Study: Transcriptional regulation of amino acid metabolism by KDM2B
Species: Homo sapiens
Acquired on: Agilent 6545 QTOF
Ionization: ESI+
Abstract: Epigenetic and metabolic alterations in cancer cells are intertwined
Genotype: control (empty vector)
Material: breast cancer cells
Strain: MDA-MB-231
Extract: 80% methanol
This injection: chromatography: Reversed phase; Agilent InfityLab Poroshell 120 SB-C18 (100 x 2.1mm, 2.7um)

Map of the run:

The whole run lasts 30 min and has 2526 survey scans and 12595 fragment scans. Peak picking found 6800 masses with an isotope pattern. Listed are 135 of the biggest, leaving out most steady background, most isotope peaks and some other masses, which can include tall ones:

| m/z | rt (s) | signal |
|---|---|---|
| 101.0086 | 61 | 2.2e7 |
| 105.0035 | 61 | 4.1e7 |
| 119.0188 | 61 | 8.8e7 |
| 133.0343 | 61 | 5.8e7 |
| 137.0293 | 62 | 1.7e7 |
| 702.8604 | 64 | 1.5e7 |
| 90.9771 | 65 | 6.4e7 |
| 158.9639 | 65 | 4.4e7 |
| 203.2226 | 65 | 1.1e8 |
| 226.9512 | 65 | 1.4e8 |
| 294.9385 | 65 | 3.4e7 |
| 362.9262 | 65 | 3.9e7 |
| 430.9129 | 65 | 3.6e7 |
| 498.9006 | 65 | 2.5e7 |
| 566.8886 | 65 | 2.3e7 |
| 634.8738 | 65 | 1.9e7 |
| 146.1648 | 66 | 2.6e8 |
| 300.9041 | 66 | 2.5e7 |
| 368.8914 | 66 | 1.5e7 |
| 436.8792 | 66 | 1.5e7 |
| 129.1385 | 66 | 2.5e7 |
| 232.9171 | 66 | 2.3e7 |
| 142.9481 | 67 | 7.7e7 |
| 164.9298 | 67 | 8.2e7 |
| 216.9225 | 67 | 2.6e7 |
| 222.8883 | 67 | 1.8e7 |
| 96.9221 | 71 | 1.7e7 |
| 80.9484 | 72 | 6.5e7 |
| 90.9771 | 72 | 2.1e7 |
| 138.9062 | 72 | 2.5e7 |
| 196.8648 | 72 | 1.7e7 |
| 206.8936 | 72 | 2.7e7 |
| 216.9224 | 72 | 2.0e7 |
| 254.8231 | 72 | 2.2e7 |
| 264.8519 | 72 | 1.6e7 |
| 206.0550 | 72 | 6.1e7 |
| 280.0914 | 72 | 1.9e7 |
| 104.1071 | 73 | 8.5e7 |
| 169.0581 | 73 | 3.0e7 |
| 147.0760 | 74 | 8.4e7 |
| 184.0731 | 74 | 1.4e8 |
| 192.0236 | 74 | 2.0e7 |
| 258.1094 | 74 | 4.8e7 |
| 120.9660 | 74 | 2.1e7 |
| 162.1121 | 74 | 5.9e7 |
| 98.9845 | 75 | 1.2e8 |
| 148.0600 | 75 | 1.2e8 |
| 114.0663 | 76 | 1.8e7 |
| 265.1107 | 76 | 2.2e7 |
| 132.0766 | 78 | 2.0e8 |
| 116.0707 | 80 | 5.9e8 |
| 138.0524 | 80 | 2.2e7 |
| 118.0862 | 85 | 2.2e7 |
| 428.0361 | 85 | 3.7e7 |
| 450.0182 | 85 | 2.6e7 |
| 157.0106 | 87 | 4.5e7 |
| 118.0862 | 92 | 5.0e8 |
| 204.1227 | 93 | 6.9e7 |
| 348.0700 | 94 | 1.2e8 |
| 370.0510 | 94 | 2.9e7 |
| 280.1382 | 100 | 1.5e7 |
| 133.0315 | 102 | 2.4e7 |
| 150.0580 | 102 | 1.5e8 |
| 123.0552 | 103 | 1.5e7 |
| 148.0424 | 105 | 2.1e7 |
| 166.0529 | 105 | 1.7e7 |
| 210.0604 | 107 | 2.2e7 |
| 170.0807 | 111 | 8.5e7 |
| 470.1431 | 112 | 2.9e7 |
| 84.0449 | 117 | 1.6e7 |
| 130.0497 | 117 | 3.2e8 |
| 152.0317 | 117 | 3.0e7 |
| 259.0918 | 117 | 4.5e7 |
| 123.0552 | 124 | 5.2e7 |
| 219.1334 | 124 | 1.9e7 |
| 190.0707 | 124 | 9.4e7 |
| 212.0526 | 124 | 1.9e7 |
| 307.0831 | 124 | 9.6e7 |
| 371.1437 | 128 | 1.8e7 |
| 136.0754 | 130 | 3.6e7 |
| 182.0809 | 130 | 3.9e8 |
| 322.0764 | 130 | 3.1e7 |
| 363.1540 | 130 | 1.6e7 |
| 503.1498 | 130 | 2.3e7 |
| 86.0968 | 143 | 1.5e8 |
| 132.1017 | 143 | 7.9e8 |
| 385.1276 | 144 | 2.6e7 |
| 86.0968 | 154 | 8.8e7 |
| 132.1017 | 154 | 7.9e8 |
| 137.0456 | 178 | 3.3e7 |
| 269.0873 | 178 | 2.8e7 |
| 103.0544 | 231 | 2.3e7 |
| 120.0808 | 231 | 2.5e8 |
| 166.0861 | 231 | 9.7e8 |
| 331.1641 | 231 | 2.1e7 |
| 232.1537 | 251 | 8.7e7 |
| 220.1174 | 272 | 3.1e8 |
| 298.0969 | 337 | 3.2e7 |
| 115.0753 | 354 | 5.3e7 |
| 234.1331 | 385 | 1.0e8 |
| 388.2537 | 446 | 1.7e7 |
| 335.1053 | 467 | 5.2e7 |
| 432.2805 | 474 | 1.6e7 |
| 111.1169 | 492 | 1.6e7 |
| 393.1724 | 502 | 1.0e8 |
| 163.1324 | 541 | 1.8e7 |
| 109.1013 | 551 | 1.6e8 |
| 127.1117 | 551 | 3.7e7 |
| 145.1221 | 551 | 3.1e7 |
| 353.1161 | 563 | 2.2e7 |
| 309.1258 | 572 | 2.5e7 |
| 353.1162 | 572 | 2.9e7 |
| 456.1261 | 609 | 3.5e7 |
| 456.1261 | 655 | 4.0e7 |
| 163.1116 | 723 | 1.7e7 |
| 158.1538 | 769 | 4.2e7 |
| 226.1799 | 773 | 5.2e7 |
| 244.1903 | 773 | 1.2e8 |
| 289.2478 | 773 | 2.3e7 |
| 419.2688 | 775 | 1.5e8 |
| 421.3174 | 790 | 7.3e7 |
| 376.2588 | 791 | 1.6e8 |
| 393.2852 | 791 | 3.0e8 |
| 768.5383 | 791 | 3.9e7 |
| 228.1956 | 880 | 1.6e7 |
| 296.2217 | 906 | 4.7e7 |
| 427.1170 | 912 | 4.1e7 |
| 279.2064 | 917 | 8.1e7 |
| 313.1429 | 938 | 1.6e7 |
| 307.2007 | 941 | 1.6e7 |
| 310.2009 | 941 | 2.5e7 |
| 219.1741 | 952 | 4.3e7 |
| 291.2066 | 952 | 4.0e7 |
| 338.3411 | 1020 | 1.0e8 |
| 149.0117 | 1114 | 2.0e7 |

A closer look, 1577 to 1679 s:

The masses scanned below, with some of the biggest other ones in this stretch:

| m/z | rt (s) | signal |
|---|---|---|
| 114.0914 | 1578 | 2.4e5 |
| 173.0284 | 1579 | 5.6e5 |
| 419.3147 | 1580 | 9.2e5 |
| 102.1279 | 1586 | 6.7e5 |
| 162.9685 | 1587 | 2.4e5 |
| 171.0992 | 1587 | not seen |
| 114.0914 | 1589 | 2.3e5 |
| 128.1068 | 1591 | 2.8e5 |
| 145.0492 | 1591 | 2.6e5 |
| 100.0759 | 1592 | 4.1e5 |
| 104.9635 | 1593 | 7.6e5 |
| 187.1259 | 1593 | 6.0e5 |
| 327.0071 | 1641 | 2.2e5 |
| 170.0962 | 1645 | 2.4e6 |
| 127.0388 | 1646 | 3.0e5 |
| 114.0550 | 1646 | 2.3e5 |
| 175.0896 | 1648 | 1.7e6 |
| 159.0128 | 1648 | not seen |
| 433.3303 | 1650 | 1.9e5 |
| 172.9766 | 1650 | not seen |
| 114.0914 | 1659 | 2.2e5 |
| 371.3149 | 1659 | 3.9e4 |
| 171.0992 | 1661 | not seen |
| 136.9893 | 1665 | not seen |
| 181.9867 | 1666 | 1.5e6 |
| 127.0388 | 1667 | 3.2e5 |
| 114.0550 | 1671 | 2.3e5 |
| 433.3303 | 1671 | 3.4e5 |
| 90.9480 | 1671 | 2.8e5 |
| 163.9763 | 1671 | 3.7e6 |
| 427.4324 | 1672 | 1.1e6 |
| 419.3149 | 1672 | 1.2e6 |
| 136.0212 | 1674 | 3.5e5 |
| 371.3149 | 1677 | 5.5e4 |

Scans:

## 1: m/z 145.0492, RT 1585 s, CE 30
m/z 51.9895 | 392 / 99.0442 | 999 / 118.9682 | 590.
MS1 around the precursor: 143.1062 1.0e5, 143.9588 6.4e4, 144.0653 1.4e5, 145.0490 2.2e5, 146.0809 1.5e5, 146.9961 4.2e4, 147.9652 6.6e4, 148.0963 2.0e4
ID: The ion is C6H9O4+. Estimated probability 1.00.
Peak formulas, by exact mass:
- 99.0442: C5H7O2+ loss of CH2O2

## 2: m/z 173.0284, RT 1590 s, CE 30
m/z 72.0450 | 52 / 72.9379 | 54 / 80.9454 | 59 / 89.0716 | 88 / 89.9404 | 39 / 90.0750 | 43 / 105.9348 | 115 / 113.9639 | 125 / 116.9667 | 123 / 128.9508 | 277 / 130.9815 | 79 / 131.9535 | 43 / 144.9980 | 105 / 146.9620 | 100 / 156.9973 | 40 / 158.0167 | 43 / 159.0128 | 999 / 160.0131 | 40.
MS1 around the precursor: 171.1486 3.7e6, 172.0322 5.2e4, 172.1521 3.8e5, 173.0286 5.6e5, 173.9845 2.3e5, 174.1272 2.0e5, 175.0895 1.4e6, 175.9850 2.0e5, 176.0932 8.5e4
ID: Likely inorganic or metal-containing ion. Estimated probability 0.80.

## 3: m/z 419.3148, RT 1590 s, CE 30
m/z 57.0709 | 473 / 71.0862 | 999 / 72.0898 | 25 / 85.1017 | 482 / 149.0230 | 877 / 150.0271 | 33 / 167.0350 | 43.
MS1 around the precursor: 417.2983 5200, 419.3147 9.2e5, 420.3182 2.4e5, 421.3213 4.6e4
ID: Small ions: 85.1017 C6H13+, 71.0862 C5H11+. No formula scored well. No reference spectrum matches.

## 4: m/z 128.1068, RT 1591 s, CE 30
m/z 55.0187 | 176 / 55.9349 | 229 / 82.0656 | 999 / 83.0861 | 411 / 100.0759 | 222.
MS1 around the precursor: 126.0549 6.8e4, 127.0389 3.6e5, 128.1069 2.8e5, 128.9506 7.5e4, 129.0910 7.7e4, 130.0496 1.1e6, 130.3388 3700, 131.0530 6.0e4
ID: C7H14NO+; most likely C7H13NO as [M+H]+. No structure assigned. Estimated probability 0.83.
Ranked candidates for C7H13NO [M+H]+:
- 2-ethoxy-1-isocyano-2-methylpropane, [C-]#[N+]CC(C)(C)OCC: 6%
- N-(3-ethylcyclopentylidene)hydroxylamine, CCC1CCC(=NO)C1: 4%
- 2-ethoxy-2,3,4,5-tetrahydropyridine, CCOC1CCCC=N1: 3%
- other: 87%
Peak formulas, by exact mass:
- 100.0759: C5H10NO+ loss of C2H4
- 83.0861: C6H11+ loss of CH3NO
- 82.0656: C5H8N+ loss of C2H6O
- 55.0187: C3H3O+ loss of C4H11N

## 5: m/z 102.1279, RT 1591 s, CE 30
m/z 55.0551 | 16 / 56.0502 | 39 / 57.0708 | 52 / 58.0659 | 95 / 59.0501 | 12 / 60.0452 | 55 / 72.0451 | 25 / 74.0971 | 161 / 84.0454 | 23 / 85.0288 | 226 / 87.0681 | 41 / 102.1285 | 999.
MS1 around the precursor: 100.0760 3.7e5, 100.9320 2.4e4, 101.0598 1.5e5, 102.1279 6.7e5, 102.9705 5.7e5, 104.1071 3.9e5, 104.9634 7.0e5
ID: C6H16N+; most likely C6H15N as [M+H]+. No structure assigned.

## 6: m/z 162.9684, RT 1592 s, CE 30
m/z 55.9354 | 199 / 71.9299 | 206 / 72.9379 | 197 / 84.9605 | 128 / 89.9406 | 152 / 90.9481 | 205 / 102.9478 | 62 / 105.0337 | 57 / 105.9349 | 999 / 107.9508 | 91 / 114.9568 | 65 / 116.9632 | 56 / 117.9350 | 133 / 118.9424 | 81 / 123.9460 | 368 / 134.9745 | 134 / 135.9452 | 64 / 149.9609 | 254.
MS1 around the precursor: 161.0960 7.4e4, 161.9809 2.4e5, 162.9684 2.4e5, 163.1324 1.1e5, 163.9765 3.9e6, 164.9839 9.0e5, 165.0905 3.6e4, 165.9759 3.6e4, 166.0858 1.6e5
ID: Likely inorganic or metal-containing ion. Estimated probability 0.80.

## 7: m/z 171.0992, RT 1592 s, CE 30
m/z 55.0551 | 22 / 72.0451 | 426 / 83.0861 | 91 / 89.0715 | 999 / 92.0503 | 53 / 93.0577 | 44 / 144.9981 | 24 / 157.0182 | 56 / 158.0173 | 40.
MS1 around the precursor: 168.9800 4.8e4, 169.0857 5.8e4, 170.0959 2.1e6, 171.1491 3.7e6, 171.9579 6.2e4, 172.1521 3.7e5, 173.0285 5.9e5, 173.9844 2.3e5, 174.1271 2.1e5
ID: The ion is C12H12N+. What was isolated is the M+1 isotope of that ion.

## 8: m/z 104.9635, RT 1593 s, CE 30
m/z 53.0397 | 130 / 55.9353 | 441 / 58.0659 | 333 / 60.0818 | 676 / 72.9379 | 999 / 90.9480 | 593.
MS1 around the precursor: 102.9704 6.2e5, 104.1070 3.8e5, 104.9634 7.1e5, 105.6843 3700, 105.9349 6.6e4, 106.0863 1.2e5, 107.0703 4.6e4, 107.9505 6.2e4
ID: Reads as iron adduct ion (FeCH5O2+). Estimated probability 0.97.

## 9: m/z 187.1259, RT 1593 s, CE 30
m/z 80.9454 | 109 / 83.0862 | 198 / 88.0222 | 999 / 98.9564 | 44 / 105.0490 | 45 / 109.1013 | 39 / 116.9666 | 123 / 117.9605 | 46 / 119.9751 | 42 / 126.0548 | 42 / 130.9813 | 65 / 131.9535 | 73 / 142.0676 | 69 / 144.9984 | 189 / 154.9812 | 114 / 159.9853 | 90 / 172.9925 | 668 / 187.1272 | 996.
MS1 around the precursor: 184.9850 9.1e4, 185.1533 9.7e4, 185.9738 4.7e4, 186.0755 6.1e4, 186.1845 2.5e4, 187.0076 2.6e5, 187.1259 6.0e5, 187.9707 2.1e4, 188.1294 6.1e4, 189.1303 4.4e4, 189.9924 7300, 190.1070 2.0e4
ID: C9H19N2S+; most likely C9H18N2S as [M+H]+. No structure assigned.

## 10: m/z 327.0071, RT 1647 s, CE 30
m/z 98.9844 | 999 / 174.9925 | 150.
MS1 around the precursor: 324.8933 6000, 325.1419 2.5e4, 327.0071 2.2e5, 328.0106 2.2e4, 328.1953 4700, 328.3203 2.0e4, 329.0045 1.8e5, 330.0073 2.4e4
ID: The ion is C9H19Cl3O4P+. Estimated probability 0.98. Likely class: Organic phosphoric acids and derivatives.
Ranked candidates for C9H18Cl3O4P [M+H]+:
- Tris(1-chloro-2-propyl)phosphate, CC(CCl)OP(=O)(OC(C)CCl)OC(C)CCl: 28%
- bis(1-chloropropan-2-yl) 2-chloropropyl phosphate, CC(Cl)COP(=O)(OC(C)CCl)OC(C)CCl: 5%
- Tris(2-chloropropyl) phosphate, CC(Cl)COP(=O)(OCC(C)Cl)OCC(C)Cl: 4%
- other: 63%

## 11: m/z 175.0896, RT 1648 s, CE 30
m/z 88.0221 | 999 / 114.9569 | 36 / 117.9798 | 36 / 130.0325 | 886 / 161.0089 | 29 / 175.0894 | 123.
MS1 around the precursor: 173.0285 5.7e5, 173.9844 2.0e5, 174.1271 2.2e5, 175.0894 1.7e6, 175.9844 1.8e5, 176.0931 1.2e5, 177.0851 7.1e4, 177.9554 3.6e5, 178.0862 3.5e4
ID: C7H15N2OS+; most likely C7H14N2OS as [M+H]+. No structure assigned. Estimated probability 0.89.
Ranked candidates for C7H14N2OS [M+H]+:
- N,N-dimethylmorpholine-4-carbothioamide, CN(C)C(=S)N1CCOCC1: 36%
- other: 64%
Peak formulas, by exact mass:
- 175.0894: precursor
- 130.0325: C5H8NOS+ loss of C2H7N
- 88.0221: C3H6NS+ loss of C4H9NO

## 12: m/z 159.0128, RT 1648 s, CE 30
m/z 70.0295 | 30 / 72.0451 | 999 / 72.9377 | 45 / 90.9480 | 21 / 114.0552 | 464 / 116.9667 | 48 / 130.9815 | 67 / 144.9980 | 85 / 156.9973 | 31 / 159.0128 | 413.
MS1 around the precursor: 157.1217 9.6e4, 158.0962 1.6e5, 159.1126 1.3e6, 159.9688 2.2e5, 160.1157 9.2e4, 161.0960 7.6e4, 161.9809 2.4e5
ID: Likely inorganic or metal-containing ion. This scan alone may not settle the call. Estimated probability 0.78.

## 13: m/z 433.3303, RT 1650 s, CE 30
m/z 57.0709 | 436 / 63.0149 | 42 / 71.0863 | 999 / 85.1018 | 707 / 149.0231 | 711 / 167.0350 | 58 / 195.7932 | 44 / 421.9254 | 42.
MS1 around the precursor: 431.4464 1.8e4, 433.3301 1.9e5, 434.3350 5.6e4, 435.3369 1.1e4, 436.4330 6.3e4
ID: C27H45O4+; most likely C27H44O4 as [M+H]+. No structure assigned. Estimated probability 0.92.
Ranked candidates for C27H44O4 [M+H]+:
- CC(C)CCCCCCCOC(=O)c1ccccc1C(=O)OCCCCCCC(C)C: 14%
- 2-O-decyl 1-O-nonyl benzene-1,2-dicarboxylate, CCCCCCCCCCOC(=O)c1ccccc1C(=O)OCCCCCCCCC: 9%
- other: 77%
Peak formulas, by exact mass:
- 167.0350: C8H7O4+
- 149.0231: C8H5O3+
- 85.1018: C6H13+
- 71.0863: C5H11+
- 57.0709: C4H9+

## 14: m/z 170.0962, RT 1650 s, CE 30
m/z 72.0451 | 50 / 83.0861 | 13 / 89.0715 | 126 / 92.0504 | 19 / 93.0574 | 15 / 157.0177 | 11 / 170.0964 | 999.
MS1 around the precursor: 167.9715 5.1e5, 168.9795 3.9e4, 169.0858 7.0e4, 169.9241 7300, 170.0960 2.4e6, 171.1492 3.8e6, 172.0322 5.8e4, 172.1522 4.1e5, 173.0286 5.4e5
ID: The ion is C12H12N+.

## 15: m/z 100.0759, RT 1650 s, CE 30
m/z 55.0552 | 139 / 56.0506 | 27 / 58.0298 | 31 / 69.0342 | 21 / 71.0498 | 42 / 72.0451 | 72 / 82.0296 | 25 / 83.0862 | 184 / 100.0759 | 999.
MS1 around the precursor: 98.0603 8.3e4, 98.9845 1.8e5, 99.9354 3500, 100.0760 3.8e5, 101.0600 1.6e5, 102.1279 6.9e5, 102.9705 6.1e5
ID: Neutral losses: C2H4 to 72.0451, CH5N to 69.0342, C3H6 to 58.0298, CH3NO to 55.0552. Small ions: 72.0451 C3H6NO+, 71.0498 C4H7O+, 69.0342 C4H5O+. No formula scored well. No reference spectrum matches.

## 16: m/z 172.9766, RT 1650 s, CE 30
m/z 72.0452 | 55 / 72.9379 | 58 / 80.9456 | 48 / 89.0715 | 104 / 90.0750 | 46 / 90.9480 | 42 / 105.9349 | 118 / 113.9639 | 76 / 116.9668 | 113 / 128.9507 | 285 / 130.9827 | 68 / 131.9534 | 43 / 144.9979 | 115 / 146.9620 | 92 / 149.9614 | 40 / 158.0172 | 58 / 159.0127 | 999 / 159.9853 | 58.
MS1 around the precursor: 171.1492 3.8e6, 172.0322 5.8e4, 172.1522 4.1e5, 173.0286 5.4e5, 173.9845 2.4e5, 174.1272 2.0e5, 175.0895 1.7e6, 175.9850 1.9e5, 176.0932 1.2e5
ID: Likely inorganic or metal-containing ion. Estimated probability 0.80.

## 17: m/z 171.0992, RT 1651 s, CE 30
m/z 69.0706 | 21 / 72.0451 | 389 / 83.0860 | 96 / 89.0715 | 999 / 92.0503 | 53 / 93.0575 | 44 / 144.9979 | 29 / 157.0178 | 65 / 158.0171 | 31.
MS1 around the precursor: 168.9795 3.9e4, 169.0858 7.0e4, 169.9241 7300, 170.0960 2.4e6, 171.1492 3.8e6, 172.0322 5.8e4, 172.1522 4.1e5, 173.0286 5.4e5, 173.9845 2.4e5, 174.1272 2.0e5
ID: The ion is C12H12N+. What was isolated is the M+1 isotope of that ion.

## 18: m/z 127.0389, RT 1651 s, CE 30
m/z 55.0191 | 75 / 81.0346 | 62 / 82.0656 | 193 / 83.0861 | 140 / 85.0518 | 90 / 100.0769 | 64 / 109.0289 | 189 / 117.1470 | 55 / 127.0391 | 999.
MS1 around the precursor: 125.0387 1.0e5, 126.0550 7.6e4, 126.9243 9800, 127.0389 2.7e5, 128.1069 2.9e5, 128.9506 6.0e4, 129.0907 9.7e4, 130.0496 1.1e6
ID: The ion is C6H7O3+.

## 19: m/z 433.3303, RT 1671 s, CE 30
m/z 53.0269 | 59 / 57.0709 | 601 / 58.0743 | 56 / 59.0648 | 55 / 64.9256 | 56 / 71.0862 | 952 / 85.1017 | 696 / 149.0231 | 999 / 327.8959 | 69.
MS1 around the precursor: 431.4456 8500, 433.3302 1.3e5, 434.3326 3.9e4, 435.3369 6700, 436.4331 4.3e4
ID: C27H45O4+; most likely C27H44O4 as [M+H]+. No structure assigned. Estimated probability 0.92.
Ranked candidates for C27H44O4 [M+H]+:
- CC(C)CCCCCCCOC(=O)c1ccccc1C(=O)OCCCCCCC(C)C: 14%
- 2-O-decyl 1-O-nonyl benzene-1,2-dicarboxylate, CCCCCCCCCCOC(=O)c1ccccc1C(=O)OCCCCCCCCC: 9%
- other: 77%
Peak formulas, by exact mass:
- 149.0231: C8H5O3+
- 85.1017: C6H13+
- 71.0862: C5H11+
- 57.0709: C4H9+

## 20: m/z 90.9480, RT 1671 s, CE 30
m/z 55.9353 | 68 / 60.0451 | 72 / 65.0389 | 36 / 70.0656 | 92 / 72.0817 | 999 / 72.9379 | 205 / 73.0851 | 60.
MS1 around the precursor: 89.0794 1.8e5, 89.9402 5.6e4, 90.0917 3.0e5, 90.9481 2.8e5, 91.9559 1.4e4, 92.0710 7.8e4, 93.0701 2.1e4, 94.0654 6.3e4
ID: Neutral losses: H2O to 72.9379. No formula scored well. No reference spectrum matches.

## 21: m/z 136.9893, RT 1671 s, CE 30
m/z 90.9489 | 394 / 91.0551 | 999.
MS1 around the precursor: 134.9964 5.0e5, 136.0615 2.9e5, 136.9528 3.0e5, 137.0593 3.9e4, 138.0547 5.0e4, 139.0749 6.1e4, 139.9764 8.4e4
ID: Likely inorganic or metal-containing ion. This scan alone may not settle the call. Estimated probability 0.78.

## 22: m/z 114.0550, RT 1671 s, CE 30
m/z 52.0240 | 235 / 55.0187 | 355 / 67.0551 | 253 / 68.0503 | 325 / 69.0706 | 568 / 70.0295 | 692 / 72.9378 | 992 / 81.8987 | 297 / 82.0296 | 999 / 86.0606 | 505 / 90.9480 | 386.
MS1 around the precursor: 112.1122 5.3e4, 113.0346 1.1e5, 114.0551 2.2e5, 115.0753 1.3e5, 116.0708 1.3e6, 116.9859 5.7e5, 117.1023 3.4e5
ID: Tentative composition C5H8NO2+. Estimated probability 0.64.
Peak formulas, by exact mass:
- 86.0606: C4H8NO+ loss of CO
- 82.0296: C4H4NO+ loss of CH4O
- 70.0295: C3H4NO+ loss of C2H4O
- 68.0503: C4H6N+ loss of CH2O2
- 55.0187: C3H3O+ loss of C2H5NO

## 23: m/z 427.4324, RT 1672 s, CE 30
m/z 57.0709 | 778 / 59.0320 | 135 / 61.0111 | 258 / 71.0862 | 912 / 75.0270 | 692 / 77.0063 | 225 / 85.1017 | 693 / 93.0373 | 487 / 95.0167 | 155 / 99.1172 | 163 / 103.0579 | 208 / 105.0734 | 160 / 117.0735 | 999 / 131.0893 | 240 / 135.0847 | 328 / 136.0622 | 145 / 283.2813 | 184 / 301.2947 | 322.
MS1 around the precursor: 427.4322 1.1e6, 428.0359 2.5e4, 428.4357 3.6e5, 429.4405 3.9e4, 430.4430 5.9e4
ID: Small ions: 136.0622 C5H6N5+, 99.1172 C7H15+, 85.1017 C6H13+, 71.0862 C5H11+. No formula scored well. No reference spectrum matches.

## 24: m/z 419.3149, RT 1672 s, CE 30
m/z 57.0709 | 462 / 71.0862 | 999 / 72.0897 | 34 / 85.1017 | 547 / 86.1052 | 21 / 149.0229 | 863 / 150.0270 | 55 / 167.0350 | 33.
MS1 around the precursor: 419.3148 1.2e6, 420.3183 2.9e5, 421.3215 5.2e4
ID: C26H43O4+; most likely C26H42O4 as [M+H]+. No structure assigned. The call may need more than this one scan. Estimated probability 0.71.
Peak formulas, by exact mass:
- 149.0229: C8H5O3+
- 85.1017: C6H13+
- 71.0862: C5H11+
- 57.0709: C4H9+

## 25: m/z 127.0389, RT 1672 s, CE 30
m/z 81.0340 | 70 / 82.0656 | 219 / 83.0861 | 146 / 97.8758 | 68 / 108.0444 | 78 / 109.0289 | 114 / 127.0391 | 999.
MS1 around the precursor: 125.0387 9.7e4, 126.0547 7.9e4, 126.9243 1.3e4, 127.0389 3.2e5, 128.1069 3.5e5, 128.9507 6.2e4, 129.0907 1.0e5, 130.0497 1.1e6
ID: The ion is C6H7O3+. This scan alone may not settle the call.

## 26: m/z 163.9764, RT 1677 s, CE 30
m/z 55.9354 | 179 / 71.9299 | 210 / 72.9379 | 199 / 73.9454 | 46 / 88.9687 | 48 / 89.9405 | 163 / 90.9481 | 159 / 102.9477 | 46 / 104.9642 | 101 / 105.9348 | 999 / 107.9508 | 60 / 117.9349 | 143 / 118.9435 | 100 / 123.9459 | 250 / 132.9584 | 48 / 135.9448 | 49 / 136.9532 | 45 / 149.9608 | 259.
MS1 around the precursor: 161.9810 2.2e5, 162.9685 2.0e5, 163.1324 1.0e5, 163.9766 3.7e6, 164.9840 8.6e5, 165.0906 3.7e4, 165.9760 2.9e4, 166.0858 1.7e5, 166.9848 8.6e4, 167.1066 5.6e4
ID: Likely inorganic or metal-containing ion. Estimated probability 0.80.

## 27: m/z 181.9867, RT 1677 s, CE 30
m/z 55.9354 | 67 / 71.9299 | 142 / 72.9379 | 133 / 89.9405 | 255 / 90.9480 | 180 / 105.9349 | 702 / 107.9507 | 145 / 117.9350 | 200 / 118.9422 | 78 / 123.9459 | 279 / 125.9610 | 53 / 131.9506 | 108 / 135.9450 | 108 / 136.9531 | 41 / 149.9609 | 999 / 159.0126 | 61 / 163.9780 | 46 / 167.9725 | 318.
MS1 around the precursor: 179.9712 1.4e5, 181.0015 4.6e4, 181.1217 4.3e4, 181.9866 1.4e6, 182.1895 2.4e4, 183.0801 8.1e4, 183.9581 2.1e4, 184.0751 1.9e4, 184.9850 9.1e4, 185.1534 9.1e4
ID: Likely inorganic or metal-containing ion. Estimated probability 0.80.

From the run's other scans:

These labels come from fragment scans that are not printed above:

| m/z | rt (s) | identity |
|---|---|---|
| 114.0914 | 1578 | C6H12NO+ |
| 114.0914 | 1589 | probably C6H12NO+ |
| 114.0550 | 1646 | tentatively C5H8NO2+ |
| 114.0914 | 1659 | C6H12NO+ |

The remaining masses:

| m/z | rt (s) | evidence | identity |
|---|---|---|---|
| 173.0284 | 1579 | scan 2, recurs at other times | probably an inorganic or metal-containing ion (perhaps background, or a peak's tail) |
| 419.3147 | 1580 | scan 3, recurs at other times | no label (perhaps background, or a peak's tail) |
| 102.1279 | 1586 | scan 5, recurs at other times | probably C6H15N [M+H]+ (perhaps background, or a peak's tail) |
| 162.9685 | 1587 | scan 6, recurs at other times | probably an inorganic or metal-containing ion (perhaps background, or a peak's tail) |
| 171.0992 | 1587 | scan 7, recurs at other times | perhaps an isotope peak of C12H12N+ (not in the survey scan, so doubtful) (perhaps background, or a peak's tail) |
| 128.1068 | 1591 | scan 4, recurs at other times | probably C7H13NO [M+H]+ (perhaps background, or a peak's tail) |
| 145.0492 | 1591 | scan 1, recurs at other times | C6H9O4+ (perhaps background, or a peak's tail) |
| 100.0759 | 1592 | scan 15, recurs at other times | no label (perhaps background, or a peak's tail) |
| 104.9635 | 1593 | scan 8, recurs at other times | probably an iron adduct ion (perhaps background, or a peak's tail) |
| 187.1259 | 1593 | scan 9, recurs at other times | probably C9H18N2S [M+H]+ (perhaps background, or a peak's tail) |
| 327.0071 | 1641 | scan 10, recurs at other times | C9H19Cl3O4P+ (perhaps background, or a peak's tail) |
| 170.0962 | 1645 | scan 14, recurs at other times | probably C12H12N+ (perhaps background, or a peak's tail) |
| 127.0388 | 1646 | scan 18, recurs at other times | probably C6H7O3+ (perhaps background, or a peak's tail) |
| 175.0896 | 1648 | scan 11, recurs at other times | probably C7H14N2OS [M+H]+ (perhaps background, or a peak's tail) |
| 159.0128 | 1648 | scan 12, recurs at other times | probably an inorganic or metal-containing ion (not in the survey scan, so doubtful) (perhaps background, or a peak's tail) |
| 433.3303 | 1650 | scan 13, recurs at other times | probably C27H44O4 [M+H]+ (perhaps background, or a peak's tail) |
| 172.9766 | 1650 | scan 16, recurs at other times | probably an inorganic or metal-containing ion (not in the survey scan, so doubtful) (perhaps background, or a peak's tail) |
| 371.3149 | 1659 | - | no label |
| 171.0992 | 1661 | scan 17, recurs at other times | perhaps an isotope peak of C12H12N+ (not in the survey scan, so doubtful) (perhaps background, or a peak's tail) |
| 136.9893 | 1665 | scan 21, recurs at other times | probably an inorganic or metal-containing ion (not in the survey scan, so doubtful) (perhaps background, or a peak's tail) |
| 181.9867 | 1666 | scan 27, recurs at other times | probably an inorganic or metal-containing ion (perhaps background, or a peak's tail) |
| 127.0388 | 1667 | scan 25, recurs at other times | probably C6H7O3+ (perhaps background, or a peak's tail) |
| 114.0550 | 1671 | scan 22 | tentatively C5H8NO2+ |
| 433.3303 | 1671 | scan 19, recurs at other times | probably C27H44O4 [M+H]+ (perhaps background, or a peak's tail) |
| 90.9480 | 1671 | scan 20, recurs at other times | no label (perhaps background, or a peak's tail) |
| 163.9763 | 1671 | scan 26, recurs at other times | probably an inorganic or metal-containing ion (perhaps background, or a peak's tail) |
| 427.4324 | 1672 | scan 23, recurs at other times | no label (perhaps background, or a peak's tail) |
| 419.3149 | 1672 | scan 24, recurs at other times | probably C26H42O4 [M+H]+ (perhaps background, or a peak's tail) |
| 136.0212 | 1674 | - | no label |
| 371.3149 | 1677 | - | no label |